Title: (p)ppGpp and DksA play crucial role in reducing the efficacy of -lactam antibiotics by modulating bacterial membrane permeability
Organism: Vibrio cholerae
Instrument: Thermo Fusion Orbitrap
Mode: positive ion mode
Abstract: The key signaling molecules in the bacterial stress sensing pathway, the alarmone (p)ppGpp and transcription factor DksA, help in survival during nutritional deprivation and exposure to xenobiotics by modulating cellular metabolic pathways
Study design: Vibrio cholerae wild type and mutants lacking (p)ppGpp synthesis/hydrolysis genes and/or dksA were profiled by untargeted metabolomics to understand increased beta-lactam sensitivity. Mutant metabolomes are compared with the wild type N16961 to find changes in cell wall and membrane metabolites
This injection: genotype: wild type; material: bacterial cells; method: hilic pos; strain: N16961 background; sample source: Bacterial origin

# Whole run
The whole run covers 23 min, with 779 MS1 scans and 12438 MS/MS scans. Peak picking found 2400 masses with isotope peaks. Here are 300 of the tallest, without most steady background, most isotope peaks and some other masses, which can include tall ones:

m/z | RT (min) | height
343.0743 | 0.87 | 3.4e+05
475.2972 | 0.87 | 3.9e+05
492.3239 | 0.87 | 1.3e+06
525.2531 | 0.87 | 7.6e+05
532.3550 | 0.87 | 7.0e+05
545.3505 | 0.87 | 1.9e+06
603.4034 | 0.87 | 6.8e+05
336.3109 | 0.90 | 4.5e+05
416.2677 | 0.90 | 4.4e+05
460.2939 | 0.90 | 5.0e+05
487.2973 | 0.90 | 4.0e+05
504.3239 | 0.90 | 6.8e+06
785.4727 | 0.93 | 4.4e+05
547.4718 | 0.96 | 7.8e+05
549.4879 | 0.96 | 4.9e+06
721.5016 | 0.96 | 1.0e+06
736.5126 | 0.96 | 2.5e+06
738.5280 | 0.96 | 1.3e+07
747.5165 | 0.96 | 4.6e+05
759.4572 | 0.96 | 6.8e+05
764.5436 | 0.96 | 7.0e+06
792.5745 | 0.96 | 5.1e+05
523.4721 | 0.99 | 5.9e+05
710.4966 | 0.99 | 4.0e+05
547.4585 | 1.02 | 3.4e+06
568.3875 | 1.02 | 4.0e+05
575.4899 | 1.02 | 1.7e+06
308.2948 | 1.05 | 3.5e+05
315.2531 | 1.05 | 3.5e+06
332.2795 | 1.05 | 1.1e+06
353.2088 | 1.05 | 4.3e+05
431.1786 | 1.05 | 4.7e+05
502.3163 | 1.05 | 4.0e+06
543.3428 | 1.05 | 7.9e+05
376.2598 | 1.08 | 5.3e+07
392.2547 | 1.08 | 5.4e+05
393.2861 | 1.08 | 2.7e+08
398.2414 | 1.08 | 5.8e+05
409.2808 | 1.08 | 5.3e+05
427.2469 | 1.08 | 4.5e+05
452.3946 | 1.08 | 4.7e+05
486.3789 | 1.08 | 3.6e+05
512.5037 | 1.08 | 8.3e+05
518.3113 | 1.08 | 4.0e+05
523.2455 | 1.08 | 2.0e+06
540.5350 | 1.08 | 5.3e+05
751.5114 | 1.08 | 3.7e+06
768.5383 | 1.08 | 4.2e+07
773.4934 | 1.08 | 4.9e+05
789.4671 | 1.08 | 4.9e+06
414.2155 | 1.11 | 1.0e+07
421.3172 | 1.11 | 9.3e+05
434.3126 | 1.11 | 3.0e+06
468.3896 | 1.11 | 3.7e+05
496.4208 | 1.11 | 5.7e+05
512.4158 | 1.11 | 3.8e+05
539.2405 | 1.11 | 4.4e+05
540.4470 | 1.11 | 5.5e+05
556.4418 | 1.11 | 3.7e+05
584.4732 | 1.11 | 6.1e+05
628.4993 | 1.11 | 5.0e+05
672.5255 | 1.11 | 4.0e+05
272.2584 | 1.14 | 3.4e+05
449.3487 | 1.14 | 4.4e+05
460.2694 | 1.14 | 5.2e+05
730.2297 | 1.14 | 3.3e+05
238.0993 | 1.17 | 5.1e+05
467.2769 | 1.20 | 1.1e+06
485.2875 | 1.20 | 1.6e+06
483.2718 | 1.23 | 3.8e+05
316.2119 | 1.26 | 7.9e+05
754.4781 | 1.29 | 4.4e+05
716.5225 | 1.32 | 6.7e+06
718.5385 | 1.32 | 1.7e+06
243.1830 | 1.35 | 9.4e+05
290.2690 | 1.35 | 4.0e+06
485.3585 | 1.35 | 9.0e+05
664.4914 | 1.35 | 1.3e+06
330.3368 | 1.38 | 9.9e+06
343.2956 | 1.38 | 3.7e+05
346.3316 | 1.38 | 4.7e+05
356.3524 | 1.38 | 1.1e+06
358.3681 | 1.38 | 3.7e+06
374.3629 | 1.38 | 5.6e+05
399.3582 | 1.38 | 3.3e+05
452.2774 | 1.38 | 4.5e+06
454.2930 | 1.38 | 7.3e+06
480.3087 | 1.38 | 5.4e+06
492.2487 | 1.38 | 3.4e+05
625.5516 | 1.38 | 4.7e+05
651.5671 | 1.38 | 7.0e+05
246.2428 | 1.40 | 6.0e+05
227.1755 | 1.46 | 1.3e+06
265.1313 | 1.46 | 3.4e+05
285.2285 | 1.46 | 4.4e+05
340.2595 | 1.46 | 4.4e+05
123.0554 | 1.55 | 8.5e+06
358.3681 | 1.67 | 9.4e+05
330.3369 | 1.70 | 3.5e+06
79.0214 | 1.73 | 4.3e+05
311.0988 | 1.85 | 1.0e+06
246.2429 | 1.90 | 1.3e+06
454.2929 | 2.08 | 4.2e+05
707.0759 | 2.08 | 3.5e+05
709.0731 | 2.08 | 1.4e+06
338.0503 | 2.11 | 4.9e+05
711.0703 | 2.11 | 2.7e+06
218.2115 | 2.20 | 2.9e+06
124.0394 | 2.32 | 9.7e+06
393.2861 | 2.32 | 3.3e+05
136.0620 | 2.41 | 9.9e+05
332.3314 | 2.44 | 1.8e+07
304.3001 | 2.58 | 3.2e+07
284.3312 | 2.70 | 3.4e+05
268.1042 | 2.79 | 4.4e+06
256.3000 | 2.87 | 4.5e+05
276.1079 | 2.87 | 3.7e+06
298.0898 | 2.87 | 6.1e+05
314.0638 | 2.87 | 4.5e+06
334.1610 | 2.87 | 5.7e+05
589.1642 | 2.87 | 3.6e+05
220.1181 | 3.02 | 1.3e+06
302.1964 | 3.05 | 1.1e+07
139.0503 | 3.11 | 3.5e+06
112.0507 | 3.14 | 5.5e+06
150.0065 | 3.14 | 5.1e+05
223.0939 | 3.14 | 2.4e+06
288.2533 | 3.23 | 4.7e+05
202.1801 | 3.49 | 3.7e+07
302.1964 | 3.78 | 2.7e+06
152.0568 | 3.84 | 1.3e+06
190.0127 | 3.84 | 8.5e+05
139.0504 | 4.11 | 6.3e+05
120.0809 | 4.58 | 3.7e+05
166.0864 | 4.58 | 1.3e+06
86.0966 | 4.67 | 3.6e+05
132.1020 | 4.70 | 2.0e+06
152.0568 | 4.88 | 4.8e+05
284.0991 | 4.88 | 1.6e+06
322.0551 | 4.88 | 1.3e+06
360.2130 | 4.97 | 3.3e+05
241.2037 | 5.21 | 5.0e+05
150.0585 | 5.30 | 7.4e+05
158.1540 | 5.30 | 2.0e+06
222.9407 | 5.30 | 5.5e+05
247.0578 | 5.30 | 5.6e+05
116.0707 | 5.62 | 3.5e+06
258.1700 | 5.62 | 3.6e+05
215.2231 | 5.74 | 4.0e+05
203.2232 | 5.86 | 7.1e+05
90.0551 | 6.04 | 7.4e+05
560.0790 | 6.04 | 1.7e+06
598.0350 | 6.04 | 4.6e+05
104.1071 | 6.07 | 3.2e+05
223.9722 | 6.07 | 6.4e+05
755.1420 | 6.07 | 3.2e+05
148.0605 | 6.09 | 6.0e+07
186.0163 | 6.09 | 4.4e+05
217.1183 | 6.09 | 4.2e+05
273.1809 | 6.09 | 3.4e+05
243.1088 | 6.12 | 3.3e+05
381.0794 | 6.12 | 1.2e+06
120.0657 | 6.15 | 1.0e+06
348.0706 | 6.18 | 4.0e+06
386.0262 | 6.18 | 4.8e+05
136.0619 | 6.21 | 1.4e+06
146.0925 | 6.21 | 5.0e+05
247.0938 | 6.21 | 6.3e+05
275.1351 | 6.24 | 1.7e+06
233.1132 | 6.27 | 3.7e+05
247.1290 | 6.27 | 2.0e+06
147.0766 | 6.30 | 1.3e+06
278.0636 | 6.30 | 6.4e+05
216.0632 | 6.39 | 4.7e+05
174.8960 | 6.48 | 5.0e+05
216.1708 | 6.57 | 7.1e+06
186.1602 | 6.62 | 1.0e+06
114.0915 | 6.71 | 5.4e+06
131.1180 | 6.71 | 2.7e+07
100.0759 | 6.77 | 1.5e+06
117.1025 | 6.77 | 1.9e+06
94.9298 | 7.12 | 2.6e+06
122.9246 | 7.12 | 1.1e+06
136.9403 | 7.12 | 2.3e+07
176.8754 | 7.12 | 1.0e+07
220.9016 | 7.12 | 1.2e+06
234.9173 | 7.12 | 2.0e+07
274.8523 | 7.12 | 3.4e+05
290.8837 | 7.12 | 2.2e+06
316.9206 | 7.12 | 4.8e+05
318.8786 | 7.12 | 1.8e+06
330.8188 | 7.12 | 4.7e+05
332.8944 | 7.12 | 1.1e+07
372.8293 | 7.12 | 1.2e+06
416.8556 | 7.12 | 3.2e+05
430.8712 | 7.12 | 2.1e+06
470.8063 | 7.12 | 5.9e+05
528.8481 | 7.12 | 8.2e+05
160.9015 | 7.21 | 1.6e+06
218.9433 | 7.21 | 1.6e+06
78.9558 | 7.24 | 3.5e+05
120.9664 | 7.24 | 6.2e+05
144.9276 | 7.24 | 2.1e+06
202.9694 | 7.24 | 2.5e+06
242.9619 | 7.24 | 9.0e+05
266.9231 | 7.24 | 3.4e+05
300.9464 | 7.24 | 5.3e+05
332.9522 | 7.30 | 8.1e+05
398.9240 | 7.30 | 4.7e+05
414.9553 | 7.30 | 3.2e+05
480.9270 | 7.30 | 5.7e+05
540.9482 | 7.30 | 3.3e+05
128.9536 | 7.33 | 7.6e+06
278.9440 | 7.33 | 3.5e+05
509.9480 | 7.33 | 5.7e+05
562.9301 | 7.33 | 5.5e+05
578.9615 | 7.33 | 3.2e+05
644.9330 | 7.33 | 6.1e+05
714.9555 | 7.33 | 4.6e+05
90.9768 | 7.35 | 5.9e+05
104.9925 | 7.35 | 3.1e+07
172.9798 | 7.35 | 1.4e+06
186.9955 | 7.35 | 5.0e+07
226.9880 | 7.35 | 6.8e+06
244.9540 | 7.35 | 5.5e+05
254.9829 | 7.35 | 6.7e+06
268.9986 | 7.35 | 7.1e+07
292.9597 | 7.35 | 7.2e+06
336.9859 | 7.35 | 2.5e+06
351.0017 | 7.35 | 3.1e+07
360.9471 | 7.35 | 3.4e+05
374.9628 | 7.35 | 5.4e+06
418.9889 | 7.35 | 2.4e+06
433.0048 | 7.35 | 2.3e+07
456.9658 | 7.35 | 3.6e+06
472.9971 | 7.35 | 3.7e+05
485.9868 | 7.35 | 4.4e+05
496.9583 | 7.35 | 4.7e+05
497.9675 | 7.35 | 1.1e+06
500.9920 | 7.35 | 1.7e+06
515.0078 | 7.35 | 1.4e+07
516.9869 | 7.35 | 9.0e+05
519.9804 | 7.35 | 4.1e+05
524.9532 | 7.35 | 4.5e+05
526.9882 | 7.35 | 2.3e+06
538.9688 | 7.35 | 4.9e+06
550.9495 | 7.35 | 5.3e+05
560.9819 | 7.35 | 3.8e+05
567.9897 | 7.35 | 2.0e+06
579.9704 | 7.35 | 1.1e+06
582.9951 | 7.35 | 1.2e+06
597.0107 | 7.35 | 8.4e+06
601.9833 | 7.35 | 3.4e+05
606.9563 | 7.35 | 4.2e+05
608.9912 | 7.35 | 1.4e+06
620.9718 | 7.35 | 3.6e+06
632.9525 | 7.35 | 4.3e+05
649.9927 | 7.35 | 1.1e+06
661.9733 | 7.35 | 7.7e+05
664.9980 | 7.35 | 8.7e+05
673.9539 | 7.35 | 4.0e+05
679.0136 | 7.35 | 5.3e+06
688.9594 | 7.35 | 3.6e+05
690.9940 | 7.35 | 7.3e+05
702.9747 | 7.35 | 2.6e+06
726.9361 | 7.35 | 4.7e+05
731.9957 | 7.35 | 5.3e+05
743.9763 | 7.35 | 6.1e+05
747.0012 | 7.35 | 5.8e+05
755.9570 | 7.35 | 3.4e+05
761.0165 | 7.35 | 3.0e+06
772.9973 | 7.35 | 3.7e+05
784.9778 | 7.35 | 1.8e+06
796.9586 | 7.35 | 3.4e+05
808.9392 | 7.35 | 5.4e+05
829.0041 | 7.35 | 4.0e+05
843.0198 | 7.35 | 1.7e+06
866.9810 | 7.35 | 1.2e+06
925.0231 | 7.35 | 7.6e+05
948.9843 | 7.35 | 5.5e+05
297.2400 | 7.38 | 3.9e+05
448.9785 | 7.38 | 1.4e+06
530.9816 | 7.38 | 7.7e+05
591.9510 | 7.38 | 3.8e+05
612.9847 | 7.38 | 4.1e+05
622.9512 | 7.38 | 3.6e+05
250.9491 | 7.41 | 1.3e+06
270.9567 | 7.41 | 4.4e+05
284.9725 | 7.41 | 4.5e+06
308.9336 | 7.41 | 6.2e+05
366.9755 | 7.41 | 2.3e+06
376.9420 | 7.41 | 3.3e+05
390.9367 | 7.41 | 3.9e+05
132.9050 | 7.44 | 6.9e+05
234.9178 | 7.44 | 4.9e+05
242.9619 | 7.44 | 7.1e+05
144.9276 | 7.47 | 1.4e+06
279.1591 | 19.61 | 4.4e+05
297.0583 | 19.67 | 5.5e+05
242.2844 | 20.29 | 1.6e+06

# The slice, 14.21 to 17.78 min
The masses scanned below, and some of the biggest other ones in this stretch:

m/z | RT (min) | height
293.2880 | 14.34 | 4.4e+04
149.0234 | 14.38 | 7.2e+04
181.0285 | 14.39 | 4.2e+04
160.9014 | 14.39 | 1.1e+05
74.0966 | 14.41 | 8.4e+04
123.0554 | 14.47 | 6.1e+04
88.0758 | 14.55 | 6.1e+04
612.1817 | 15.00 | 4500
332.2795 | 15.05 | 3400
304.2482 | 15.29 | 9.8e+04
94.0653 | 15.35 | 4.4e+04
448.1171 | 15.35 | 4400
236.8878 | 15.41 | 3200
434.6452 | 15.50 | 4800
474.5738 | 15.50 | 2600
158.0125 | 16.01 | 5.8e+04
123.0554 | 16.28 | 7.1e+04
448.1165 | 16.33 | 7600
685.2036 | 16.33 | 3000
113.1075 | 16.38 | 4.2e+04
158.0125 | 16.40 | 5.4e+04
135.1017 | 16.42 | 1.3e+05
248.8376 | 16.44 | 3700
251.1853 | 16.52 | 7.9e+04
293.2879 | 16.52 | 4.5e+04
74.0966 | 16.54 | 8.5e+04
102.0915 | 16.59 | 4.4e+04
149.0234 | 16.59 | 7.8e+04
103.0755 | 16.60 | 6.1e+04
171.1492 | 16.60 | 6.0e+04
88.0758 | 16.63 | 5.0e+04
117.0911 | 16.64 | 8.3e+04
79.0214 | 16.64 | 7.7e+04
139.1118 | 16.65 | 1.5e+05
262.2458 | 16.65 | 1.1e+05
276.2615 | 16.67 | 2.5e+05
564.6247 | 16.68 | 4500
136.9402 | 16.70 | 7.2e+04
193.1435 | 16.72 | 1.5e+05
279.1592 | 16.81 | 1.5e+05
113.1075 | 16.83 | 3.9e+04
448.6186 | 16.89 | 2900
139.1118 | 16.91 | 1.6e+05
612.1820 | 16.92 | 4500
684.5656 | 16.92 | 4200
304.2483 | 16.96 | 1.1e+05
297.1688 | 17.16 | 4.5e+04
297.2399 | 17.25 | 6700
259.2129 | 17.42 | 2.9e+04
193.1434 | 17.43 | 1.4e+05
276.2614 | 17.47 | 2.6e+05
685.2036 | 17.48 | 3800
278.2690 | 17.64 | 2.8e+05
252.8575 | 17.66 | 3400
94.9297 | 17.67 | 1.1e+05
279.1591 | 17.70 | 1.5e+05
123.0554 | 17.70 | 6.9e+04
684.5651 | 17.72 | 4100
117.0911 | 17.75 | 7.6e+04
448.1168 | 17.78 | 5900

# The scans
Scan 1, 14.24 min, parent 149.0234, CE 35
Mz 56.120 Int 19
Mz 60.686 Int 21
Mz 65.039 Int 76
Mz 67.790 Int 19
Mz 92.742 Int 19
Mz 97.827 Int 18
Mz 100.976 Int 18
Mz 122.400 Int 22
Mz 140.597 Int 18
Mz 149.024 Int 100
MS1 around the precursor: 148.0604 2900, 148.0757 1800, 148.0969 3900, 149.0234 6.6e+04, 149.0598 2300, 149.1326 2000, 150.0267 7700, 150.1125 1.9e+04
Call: Composition C8H5O3+; not identified further. This scan alone may not settle the call.

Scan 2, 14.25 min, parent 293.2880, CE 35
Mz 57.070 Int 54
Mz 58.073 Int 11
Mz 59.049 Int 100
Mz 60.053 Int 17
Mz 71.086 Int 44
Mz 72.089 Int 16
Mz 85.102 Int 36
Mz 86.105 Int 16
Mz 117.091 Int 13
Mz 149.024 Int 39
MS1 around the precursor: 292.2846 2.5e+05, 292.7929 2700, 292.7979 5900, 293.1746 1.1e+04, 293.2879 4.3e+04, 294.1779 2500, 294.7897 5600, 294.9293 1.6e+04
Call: Ion C16H38NO3+, likely [M+NH4]+ of C16H34O3; structure open. What was isolated is the M+1 isotope of that ion. Estimated probability 0.89.

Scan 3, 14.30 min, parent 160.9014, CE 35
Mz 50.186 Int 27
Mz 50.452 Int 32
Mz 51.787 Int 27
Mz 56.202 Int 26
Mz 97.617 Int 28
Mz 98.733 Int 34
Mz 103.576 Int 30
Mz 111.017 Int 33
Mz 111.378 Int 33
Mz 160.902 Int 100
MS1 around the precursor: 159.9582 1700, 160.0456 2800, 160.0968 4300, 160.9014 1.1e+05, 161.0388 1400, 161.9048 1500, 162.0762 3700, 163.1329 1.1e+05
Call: Likely inorganic or metal-containing ion. This scan alone may not settle the call. Estimated probability 0.78.

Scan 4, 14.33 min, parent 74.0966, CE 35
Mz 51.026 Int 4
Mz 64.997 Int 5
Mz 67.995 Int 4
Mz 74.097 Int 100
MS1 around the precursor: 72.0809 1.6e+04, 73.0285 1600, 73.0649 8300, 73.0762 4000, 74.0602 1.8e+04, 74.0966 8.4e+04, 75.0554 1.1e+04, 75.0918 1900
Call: Best ion formula, uncertain: C4H12N+.

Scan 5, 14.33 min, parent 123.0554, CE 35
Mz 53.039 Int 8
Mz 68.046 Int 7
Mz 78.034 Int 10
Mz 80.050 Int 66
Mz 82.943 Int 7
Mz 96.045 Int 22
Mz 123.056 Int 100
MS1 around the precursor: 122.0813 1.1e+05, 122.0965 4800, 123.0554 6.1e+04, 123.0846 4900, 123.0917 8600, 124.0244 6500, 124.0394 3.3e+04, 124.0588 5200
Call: [M+H]+ of Nicotinamide (C6H6N2O); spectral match. NC(=O)c1cccnc1. (Organoheterocyclic compounds > Pyridines and derivatives).
Fragment ions:
- m/z 123.056 precursor
- m/z 96.045 C5H6NO+ (loss of HCN)
- m/z 80.050 C5H6N+ (loss of HNCO)
- m/z 78.034 C5H4N+ (loss of CH3NO)
- m/z 53.039 C4H5+ (loss of C2H2N2O)

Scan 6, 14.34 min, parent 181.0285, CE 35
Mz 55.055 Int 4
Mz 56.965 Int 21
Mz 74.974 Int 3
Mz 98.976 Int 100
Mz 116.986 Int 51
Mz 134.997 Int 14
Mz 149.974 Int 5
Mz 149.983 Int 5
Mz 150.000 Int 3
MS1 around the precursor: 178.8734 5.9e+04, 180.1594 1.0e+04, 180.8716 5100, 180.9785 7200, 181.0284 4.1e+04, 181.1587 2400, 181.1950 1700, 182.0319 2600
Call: Likely inorganic or metal-containing ion. Estimated probability 0.80.

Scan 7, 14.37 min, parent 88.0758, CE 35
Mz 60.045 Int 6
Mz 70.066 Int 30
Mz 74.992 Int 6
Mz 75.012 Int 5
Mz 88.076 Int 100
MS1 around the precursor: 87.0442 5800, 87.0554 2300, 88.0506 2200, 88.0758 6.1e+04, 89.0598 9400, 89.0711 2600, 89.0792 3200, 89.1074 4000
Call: Ion C4H10NO+, likely [M+H]+ of C4H9NO; structure open. Estimated probability 0.85.
Possible structures for C4H9NO [M+H]+ (probability):
- 2-(1-Aziridinyl)ethanol, OCCN1CC1, p=33%
- 2-aminobut-3-en-2-ol, C=CC(C)(N)O, p=6%
- other, p=61%
Fragment ions:
- m/z 88.076 precursor
- m/z 70.066 C4H8N+ (loss of H2O)
- m/z 60.045 C2H6NO+ (loss of C2H4)

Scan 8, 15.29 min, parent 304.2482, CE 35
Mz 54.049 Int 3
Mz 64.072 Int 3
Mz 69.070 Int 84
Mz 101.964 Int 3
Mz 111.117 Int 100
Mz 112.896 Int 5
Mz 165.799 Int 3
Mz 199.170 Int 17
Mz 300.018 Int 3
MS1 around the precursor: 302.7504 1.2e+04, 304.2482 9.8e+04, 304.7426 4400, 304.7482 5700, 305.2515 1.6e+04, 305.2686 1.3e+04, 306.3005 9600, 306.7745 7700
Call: C16H30O4, seen as [M+NH4]+; assigned to 2,2,4-Trimethyl-1,3-pentadienol diisobutyrate, CC(C)C(=O)OCC(C)(C)C(OC(=O)C(C)C)C(C)C. Estimated probability 0.90. Class: Carboxylic acids and derivatives.
Possible structures for C16H30O4 [M+NH4]+ (probability):
- 2,2,4-Trimethyl-1,3-pentadienol diisobutyrate, CC(C)C(=O)OCC(C)(C)C(OC(=O)C(C)C)C(C)C, p=90%
- other, p=10%
Fragment ions:
- m/z 199.170 C12H23O2+
- m/z 111.117 C8H15+
- m/z 69.070 C5H9+

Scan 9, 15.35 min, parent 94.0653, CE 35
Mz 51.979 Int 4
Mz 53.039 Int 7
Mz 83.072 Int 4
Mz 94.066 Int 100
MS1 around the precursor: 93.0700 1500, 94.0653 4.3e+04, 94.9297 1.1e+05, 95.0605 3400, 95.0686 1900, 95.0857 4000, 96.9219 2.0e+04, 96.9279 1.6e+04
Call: Composition C6H8N+; not identified further. Estimated probability 0.97.
Fragment ions:
- m/z 94.066 precursor
- m/z 53.039 C4H5+ (loss of C2H3N)

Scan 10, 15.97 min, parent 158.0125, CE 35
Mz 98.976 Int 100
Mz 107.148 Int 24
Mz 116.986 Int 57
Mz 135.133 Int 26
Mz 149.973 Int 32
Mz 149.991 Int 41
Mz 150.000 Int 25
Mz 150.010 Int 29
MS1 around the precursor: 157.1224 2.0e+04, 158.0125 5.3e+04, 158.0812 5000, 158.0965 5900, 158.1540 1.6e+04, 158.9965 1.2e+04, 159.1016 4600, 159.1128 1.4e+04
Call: Likely inorganic or metal-containing ion. Estimated probability 0.80.

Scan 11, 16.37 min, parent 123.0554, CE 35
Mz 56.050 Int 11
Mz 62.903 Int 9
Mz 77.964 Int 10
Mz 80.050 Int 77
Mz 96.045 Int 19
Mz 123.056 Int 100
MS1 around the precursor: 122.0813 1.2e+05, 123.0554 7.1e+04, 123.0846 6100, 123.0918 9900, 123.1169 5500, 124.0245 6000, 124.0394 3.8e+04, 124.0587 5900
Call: Tentatively Isonicotinamide, NC(=O)c1ccncc1 or a related isomer (C6H6N2O, [M+H]+). Estimated probability 0.53.
Fragment ions:
- m/z 123.056 precursor
- m/z 96.045 C5H6NO+ (loss of HCN)
- m/z 80.050 C5H6N+ (loss of HNCO)
- m/z 56.050 C3H6N+ (loss of C3HNO)

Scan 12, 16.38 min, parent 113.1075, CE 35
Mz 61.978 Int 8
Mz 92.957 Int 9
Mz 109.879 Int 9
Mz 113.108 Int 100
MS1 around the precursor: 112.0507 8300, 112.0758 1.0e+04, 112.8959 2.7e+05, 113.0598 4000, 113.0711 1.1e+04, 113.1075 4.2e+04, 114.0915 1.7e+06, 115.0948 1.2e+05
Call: Best ion formula, uncertain: C6H13N2+. The spectrum may be mixed.

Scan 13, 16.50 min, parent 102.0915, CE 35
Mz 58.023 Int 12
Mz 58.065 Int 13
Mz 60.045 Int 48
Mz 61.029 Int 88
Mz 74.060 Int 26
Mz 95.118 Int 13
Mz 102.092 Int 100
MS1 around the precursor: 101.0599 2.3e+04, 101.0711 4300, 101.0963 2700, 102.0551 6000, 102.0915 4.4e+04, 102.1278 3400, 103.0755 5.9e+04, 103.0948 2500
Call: Composition C5H12NO+; not identified further.

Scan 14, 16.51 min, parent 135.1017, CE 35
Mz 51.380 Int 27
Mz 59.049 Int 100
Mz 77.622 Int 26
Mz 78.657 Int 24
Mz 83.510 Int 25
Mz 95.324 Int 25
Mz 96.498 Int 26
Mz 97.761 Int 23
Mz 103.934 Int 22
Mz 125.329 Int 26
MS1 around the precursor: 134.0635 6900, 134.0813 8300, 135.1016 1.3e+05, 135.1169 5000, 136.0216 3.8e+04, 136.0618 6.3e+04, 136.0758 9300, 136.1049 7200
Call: Composition C6H15O3+; not identified further. This scan alone may not settle the call. Much of the strong signal is not assigned to this ion.

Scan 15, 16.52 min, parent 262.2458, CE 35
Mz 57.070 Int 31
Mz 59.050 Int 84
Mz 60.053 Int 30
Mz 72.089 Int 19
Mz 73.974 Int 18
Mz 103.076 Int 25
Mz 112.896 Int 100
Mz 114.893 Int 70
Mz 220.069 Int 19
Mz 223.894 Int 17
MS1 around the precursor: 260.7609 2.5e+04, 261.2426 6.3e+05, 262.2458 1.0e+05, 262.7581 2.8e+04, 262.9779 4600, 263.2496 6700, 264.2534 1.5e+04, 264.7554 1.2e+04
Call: Composition C15H33O3+; not identified further. What was isolated is the M+1 isotope of that ion.

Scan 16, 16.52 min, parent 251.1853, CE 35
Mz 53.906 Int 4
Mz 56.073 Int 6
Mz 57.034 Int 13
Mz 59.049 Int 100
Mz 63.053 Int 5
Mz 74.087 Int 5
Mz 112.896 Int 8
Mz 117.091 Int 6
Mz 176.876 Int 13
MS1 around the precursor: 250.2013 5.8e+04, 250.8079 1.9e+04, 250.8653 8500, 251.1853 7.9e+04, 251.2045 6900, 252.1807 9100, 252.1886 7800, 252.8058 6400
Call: Tentatively Tetrapropylene glycol, CC(O)COC(C)COC(C)COC(C)CO (C12H26O5, [M+H]+). Estimated probability 0.52. Class: Organooxygen compounds.
Possible structures for C12H26O5 [M+H]+ (probability):
- Tetrapropylene glycol, CC(O)COC(C)COC(C)COC(C)CO, p=52%
- CC(O)COC(C)COCC(C)OCC(C)O, p=6%
- 1-[2-[2-(2-hydroxypropoxy)propoxy]propoxy]propan-2-ol, CC(O)COCC(C)OCC(C)OCC(C)O, p=5%
- CC(O)COCC(C)OC(C)COCC(C)O, p=5%
- 3-[3-[3-(3-hydroxypropoxy)propoxy]propoxy]propan-1-ol, OCCCOCCCOCCCOCCCO, p=5%
- other, p=27%
Fragment ions:
- m/z 117.091 C6H13O2+
- m/z 59.049 C3H7O+
- m/z 57.034 C3H5O+

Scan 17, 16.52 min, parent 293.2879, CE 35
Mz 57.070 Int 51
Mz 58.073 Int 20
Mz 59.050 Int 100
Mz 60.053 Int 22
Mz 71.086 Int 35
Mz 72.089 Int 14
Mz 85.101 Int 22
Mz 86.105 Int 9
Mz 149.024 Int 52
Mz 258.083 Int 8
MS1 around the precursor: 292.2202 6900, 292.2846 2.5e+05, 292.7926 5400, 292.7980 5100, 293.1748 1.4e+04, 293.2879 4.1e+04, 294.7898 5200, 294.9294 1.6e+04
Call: Ion C16H38NO3+, likely [M+NH4]+ of C16H34O3; structure open. What was isolated is the M+1 isotope of that ion. Estimated probability 0.89.

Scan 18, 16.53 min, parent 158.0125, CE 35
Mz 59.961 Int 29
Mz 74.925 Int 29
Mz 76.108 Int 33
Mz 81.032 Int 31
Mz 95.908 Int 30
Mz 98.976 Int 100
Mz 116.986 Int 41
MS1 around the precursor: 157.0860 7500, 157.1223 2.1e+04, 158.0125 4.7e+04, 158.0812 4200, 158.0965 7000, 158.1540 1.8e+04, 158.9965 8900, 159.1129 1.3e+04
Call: Likely inorganic or metal-containing ion. Estimated probability 0.65.

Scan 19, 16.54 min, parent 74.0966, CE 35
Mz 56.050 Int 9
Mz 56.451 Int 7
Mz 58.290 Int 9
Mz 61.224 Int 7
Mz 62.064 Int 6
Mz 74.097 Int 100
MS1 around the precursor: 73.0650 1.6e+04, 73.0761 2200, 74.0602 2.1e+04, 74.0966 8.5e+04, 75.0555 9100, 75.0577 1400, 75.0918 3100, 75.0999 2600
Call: Best ion formula, uncertain: C4H12N+. This scan alone may not settle the call.

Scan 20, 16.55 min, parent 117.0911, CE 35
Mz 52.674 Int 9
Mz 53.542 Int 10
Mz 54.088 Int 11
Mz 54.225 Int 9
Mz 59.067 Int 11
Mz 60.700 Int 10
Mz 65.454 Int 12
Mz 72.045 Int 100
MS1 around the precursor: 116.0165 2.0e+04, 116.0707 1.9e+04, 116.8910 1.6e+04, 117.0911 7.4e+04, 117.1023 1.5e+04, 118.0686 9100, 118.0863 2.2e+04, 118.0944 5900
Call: Composition C6H13O2+; not identified further. This scan alone may not settle the call. Much of the strong signal is not assigned to this ion.

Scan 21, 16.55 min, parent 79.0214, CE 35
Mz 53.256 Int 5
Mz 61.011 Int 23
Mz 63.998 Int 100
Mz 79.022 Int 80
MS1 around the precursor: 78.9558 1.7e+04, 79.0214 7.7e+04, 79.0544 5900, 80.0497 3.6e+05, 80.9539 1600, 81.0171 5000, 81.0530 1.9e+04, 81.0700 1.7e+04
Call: Tentatively Dimethyl sulfoxide, C[S+](C)[O-] (C2H6OS, [M+H]+). Estimated probability 0.69.
Possible structures for C2H6OS [M+H]+ (probability):
- Dimethyl sulfoxide, C[S+](C)[O-], p=69%
- other, p=31%
Fragment ions:
- m/z 79.022 precursor
- m/z 61.011 C2H5S+ (loss of H2O)

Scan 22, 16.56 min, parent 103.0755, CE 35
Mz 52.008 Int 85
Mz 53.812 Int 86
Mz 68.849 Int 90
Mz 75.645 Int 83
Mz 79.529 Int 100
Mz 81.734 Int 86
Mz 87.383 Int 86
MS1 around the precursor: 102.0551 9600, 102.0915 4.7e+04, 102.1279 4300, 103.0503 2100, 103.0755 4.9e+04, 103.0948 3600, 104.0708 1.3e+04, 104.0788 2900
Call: Best ion formula, uncertain: C5H11O2+. Possibly formed in the source. Much of the strong signal is not assigned to this ion.

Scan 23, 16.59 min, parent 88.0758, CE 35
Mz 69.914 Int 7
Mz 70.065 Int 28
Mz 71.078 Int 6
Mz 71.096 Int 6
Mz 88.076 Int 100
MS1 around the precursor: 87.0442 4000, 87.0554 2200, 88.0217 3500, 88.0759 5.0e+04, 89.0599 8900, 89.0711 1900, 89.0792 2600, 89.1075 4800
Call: Ion C4H10NO+, likely [M+H]+ of C4H9NO; structure open. Estimated probability 0.79.
Possible structures for C4H9NO [M+H]+ (probability):
- 1,2-dimethyl-1-oxidoaziridin-1-ium, CC1C[N+]1(C)[O-], p=12%
- 2-(1-Aziridinyl)ethanol, OCCN1CC1, p=4%
- other, p=84%
Fragment ions:
- m/z 88.076 precursor
- m/z 70.065 C4H8N+ (loss of H2O)

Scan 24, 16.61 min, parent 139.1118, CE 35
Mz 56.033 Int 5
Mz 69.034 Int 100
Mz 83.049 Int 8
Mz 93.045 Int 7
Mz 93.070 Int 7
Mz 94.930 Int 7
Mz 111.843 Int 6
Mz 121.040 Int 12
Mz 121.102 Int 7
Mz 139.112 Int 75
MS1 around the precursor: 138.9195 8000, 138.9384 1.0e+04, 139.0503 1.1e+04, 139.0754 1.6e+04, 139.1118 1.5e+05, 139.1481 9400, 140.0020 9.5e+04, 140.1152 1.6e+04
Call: Tentatively Isophorone, CC1=CC(=O)CC(C)(C)C1 (C9H14O, [M+H]+). Estimated probability 0.52.
Possible structures for C9H14O [M+H]+ (probability):
- Isophorone, CC1=CC(=O)CC(C)(C)C1, p=52%
- 3,4,5-trimethylcyclohex-2-en-1-one, CC1=CC(=O)CC(C)C1C, p=7%
- 4-ethyl-3,4-dimethylcyclopent-2-en-1-one, CCC1(C)CC(=O)C=C1C, p=5%
- 5-ethyl-3-methylcyclohex-2-en-1-one, CCC1CC(=O)C=C(C)C1, p=3%
- other, p=33%
Fragment ions:
- m/z 139.112 precursor
- m/z 121.102 C9H13+ (loss of H2O)
- m/z 93.070 C7H9+ (loss of C2H6O)
- m/z 83.049 C5H7O+ (loss of C4H8)
- m/z 69.034 C4H5O+ (loss of C5H10)

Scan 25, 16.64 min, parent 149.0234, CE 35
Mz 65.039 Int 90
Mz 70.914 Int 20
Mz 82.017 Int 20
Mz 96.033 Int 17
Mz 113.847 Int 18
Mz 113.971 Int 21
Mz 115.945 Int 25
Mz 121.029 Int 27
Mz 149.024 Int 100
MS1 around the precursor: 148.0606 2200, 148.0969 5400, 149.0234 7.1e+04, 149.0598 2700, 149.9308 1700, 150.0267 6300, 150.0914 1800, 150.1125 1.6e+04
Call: Composition C8H5O3+; not identified further. Possibly formed in the source.

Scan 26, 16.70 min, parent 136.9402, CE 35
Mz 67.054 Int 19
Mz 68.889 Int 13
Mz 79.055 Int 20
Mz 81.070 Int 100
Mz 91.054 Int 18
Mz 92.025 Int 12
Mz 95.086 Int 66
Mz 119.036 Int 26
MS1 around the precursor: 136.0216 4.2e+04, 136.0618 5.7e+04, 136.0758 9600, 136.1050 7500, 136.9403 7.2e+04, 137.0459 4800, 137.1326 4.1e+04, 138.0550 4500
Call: Formula: undetermined. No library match.

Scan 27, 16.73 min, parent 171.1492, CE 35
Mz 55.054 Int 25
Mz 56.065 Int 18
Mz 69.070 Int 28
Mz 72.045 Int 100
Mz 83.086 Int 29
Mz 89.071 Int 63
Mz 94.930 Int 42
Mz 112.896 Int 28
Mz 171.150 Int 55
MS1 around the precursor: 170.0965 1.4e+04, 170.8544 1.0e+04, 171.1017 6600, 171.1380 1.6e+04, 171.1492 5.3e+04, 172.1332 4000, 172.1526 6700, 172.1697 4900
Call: Tentatively 3-Cyclohexyl-1,1-dimethylurea, CN(C)C(=O)NC1CCCCC1 (C9H18N2O, [M+H]+). Estimated probability 0.60.
Possible structures for C9H18N2O [M+H]+ (probability):
- 3-Cyclohexyl-1,1-dimethylurea, CN(C)C(=O)NC1CCCCC1, p=60%
- N,N,4,4,6-pentamethyl-5,6-dihydro-1,3-oxazin-2-amine, CC1CC(C)(C)N=C(N(C)C)O1, p=5%
- other, p=35%
Fragment ions:
- m/z 171.150 precursor
- m/z 89.071 C3H9N2O+ (loss of C6H10)
- m/z 83.086 C6H11+ (loss of C3H8N2O)
- m/z 72.045 C3H6NO+ (loss of C6H13N)
- m/z 69.070 C5H9+
- m/z 55.054 C4H7+

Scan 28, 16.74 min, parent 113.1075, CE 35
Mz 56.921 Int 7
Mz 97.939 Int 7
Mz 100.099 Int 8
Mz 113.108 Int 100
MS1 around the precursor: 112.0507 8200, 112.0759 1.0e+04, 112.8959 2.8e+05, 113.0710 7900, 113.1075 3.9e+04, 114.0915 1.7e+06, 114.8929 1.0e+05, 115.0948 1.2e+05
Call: Ion C6H13N2+, likely [M+H]+ of C6H12N2; structure open. The spectrum may be mixed.

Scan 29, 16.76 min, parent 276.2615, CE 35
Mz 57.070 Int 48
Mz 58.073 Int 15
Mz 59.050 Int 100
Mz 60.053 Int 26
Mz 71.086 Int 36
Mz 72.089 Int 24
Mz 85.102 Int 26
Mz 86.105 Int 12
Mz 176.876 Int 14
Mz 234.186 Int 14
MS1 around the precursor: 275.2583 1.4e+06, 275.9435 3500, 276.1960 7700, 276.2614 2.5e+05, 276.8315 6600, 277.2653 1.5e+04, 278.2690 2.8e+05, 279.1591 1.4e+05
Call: Ion C16H35O3+, likely [M+H]+ of C16H34O3; structure open. What was isolated is the M+1 isotope of that ion. Estimated probability 0.92.

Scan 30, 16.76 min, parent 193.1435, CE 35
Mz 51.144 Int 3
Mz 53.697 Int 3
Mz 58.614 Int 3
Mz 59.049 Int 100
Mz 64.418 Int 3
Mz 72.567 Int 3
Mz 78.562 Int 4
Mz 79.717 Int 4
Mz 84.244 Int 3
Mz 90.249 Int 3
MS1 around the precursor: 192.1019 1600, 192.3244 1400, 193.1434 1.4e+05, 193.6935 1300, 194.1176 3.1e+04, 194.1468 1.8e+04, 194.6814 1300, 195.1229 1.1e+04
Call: Ion C9H21O4+, likely [M+H]+ of C9H20O4; structure open. Estimated probability 0.91. Class: Organooxygen compounds. This scan alone may not settle the call.
Possible structures for C9H20O4 [M+H]+ (probability):
- 2-[2-(2-hydroxypropoxy)propoxy]propan-1-ol, CC(O)COC(C)COC(C)CO, p=17%
- 1-[2-(2-hydroxypropoxy)propoxy]propan-2-ol, CC(O)COCC(C)OCC(C)O, p=9%
- 3-[3-(3-hydroxypropoxy)propoxy]propan-1-ol, OCCCOCCCOCCCO, p=6%
- other, p=68%
Fragment ions:
- m/z 59.049 C3H7O+

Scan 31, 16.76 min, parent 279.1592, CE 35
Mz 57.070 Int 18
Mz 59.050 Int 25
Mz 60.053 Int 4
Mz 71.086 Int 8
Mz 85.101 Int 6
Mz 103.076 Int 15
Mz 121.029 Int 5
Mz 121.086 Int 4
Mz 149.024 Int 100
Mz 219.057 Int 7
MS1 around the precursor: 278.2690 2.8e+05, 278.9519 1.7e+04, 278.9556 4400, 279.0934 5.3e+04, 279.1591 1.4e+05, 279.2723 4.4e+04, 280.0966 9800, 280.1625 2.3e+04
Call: Ion C16H23O4+, likely [M+H]+ of C16H22O4; structure open. Estimated probability 0.79. Class: Benzene and substituted derivatives.
Fragment ions:
- m/z 149.024 C8H5O3+
- m/z 121.086 C5H13O3+
- m/z 121.029 C7H5O2+
- m/z 103.076 C5H11O2+
- m/z 85.101 C6H13+
- m/z 71.086 C5H11+
- m/z 59.050 C3H7O+
- m/z 57.070 C4H9+

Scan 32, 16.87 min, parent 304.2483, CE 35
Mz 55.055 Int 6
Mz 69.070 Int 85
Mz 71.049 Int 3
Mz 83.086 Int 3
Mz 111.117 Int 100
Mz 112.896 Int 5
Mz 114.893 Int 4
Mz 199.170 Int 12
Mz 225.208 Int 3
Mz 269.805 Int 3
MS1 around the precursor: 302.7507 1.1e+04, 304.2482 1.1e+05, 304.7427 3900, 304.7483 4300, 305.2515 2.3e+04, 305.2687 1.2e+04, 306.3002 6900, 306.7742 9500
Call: Composition C16H34NO4+; not identified further. Estimated probability 1.00. Class: Carboxylic acids and derivatives.
Fragment ions:
- m/z 199.170 C12H23O2+
- m/z 111.117 C8H15+
- m/z 69.070 C5H9+
- m/z 55.055 C4H7+

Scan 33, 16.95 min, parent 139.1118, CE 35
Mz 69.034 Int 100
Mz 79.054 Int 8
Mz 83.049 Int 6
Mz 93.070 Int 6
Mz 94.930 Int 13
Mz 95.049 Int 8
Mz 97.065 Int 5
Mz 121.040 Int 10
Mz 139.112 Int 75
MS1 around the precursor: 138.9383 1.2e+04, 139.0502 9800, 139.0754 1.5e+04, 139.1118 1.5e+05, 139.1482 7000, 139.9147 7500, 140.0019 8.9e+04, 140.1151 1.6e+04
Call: Composition C9H15O+; not identified further. Estimated probability 0.99. Class: Organooxygen compounds.
Fragment ions:
- m/z 139.112 precursor
- m/z 97.065 C6H9O+ (loss of C3H6)
- m/z 95.049 C6H7O+ (loss of C3H8)
- m/z 93.070 C7H9+ (loss of C2H6O)
- m/z 83.049 C5H7O+ (loss of C4H8)
- m/z 79.054 C6H7+ (loss of C3H8O)
- m/z 69.034 C4H5O+ (loss of C5H10)

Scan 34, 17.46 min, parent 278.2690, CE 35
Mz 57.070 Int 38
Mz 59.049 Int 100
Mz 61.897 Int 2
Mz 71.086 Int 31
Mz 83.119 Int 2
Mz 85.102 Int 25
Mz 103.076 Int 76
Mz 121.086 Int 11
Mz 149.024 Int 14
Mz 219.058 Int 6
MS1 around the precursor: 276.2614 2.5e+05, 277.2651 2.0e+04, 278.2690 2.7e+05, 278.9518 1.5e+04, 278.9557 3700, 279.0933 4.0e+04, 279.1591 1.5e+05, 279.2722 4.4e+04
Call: Tentatively 1-[2-(2-methoxyethoxy)ethoxy]decane, CCCCCCCCCCOCCOCCOC or a related isomer (C15H32O3, [M+NH4]+). Estimated probability 0.52. Class: Organooxygen compounds.
Fragment ions:
- m/z 121.086 C5H13O3+
- m/z 103.076 C5H11O2+
- m/z 85.102 C6H13+
- m/z 71.086 C5H11+
- m/z 59.049 C3H7O+
- m/z 57.070 C4H9+

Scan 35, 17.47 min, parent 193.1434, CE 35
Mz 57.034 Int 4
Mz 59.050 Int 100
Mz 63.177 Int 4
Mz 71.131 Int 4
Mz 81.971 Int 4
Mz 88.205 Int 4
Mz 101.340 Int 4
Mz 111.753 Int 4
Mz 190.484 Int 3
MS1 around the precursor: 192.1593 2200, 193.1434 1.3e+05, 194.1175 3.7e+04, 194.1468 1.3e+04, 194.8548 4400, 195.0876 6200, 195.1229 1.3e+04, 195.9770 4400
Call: Composition C9H21O4+; not identified further. Estimated probability 0.98.
Fragment ions:
- m/z 59.050 C3H7O+

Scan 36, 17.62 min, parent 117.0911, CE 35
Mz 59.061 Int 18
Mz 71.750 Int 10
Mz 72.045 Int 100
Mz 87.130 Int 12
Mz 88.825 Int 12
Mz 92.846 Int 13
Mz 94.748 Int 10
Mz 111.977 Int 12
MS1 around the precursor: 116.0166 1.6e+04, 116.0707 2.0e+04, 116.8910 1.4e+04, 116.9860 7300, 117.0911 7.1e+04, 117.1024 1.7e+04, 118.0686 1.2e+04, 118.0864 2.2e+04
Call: Ion C6H13O2+, likely [M+H]+ of C6H12O2; structure open. Much of the strong signal is not assigned to this ion.

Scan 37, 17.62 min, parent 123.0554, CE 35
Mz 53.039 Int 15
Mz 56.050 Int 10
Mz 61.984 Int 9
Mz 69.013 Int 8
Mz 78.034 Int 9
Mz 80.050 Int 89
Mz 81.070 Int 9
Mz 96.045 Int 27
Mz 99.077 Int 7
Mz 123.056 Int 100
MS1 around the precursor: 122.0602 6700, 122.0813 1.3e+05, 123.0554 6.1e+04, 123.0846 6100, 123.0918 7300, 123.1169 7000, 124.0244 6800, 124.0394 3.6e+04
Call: Tentatively Nicotinamide, NC(=O)c1cccnc1 or a related isomer (C6H6N2O, [M+H]+). Estimated probability 0.59. Class: Pyridines and derivatives.
Possible structures for C6H6N2O [M+H]+ (probability):
- Nicotinamide, NC(=O)c1cccnc1, p=45%
- Isonicotinamide, NC(=O)c1ccncc1, p=4%
- other, p=51%
Fragment ions:
- m/z 123.056 precursor
- m/z 96.045 C5H6NO+ (loss of HCN)
- m/z 80.050 C5H6N+ (loss of HNCO)
- m/z 78.034 C5H4N+ (loss of CH3NO)
- m/z 56.050 C3H6N+ (loss of C3HNO)
- m/z 53.039 C4H5+ (loss of C2H2N2O)

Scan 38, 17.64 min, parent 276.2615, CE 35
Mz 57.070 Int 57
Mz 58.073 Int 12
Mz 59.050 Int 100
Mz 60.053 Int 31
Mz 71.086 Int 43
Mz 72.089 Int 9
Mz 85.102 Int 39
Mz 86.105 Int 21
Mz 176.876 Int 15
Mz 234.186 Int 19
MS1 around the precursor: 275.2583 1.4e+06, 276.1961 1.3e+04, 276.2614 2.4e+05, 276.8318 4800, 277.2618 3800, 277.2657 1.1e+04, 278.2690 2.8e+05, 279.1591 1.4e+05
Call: Ion C16H35O3+, likely [M+H]+ of C16H34O3; structure open. What was isolated is the M+1 isotope of that ion. Estimated probability 0.92.

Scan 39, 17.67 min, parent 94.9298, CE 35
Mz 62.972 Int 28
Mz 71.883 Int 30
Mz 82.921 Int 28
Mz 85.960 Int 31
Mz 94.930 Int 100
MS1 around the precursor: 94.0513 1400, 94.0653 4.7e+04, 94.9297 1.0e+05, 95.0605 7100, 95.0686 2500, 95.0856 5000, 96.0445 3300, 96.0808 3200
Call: Likely inorganic or metal-containing ion. Estimated probability 0.65.

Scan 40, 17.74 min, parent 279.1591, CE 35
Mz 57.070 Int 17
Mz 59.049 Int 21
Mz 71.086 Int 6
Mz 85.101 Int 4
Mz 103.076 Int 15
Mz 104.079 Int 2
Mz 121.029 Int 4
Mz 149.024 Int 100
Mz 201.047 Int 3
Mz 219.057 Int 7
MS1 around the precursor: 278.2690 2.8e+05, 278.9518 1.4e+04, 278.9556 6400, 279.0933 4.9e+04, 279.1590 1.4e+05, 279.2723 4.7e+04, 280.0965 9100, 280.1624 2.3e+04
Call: Ion C16H23O4+, likely [M+H]+ of C16H22O4; structure open. Estimated probability 0.85. Class: Benzene and substituted derivatives.
Fragment ions:
- m/z 149.024 C8H5O3+
- m/z 103.076 C5H11O2+
- m/z 85.101 C6H13+
- m/z 71.086 C5H11+
- m/z 59.049 C3H7O+
- m/z 57.070 C4H9+

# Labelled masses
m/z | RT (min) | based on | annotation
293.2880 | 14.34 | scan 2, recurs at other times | perhaps an isotope peak of C16H38NO3+ (perhaps background, or a peak's tail)
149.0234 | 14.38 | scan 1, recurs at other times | probably C8H5O3+ (perhaps background, or a peak's tail)
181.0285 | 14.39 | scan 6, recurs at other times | probably an inorganic or metal-containing ion (perhaps background, or a peak's tail)
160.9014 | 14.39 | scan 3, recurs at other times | probably an inorganic or metal-containing ion (perhaps background, or a peak's tail)
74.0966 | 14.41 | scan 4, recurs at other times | tentatively C4H12N+ (perhaps background, or a peak's tail)
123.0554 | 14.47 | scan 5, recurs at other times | putatively Nicotinamide, C6H6N2O [M+H]+ (perhaps background, or a peak's tail)
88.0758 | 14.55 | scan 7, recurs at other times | probably C4H9NO [M+H]+ (perhaps background, or a peak's tail)
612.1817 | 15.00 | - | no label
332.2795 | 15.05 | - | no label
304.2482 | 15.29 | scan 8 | 2,2,4-Trimethyl-1,3-pentadienol diisobutyrate, C16H30O4 [M+NH4]+, usually a lab contaminant
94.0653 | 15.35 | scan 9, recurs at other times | C6H8N+ (perhaps background, or a peak's tail)
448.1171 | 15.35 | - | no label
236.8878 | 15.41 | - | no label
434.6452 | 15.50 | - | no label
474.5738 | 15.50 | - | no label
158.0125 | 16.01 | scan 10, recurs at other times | probably an inorganic or metal-containing ion (perhaps background, or a peak's tail)
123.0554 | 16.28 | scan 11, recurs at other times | tentatively Isonicotinamide or an isomer, C6H6N2O [M+H]+ (perhaps background, or a peak's tail)
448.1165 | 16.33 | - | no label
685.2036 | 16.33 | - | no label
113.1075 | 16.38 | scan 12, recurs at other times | tentatively C6H13N2+ (the spectrum may be mixed) (perhaps background, or a peak's tail)
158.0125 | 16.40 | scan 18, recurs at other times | probably an inorganic or metal-containing ion (perhaps background, or a peak's tail)
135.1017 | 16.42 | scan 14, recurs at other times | probably C6H15O3+ (the spectrum may be mixed) (perhaps background, or a peak's tail)
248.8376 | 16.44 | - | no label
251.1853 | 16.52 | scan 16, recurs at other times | tentatively Tetrapropylene glycol, C12H26O5 [M+H]+, usually a lab contaminant (perhaps background, or a peak's tail)
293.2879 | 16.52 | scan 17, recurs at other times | perhaps an isotope peak of C16H38NO3+ (perhaps background, or a peak's tail)
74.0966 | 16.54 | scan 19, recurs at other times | tentatively C4H12N+ (perhaps background, or a peak's tail)
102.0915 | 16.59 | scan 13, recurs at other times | probably C5H12NO+ (perhaps background, or a peak's tail)
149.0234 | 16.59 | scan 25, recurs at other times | probably C8H5O3+ (perhaps background, or a peak's tail)
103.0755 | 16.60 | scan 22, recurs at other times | tentatively C5H11O2+ (the spectrum may be mixed) (perhaps background, or a peak's tail)
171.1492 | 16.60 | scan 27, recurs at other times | tentatively 3-Cyclohexyl-1,1-dimethylurea, C9H18N2O [M+H]+ (perhaps background, or a peak's tail)
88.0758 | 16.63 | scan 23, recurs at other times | probably C4H9NO [M+H]+ (perhaps background, or a peak's tail)
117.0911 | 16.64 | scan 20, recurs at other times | probably C6H13O2+ (the spectrum may be mixed) (perhaps background, or a peak's tail)
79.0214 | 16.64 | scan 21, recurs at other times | tentatively Dimethyl sulfoxide, C2H6OS [M+H]+, usually a lab contaminant (perhaps background, or a peak's tail)
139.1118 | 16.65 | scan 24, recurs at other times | tentatively Isophorone, C9H14O [M+H]+ (perhaps background, or a peak's tail)
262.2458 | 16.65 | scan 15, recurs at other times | perhaps an isotope peak of C15H33O3+ (perhaps background, or a peak's tail)
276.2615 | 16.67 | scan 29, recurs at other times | perhaps an isotope peak of C16H35O3+ (perhaps background, or a peak's tail)
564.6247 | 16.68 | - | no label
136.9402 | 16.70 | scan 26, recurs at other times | no label (perhaps background, or a peak's tail)
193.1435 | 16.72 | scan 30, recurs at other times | probably C9H20O4 [M+H]+ (perhaps background, or a peak's tail)
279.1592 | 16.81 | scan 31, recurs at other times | probably C16H22O4 [M+H]+ (perhaps background, or a peak's tail)
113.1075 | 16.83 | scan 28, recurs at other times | probably C6H12N2 [M+H]+ (the spectrum may be mixed) (perhaps background, or a peak's tail)
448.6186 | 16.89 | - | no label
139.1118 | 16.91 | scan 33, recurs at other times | C9H15O+ (perhaps background, or a peak's tail)
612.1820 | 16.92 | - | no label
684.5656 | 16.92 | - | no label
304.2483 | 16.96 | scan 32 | C16H34NO4+
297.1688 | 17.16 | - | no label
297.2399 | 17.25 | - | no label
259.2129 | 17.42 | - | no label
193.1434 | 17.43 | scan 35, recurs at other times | C9H21O4+ (perhaps background, or a peak's tail)
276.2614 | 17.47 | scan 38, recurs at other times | perhaps an isotope peak of C16H35O3+ (perhaps background, or a peak's tail)
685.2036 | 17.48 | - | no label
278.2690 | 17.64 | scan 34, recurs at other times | tentatively 1-[2-(2-methoxyethoxy)ethoxy]decane or an isomer, C15H32O3 [M+NH4]+, usually a lab contaminant (perhaps background, or a peak's tail)
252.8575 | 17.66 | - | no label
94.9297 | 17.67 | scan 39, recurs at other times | probably an inorganic or metal-containing ion (perhaps background, or a peak's tail)
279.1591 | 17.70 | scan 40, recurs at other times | probably C16H22O4 [M+H]+ (perhaps background, or a peak's tail)
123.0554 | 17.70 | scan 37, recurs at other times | tentatively Nicotinamide or an isomer, C6H6N2O [M+H]+ (perhaps background, or a peak's tail)
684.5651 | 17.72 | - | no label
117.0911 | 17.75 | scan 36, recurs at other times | probably C6H12O2 [M+H]+ (the spectrum may be mixed) (perhaps background, or a peak's tail)
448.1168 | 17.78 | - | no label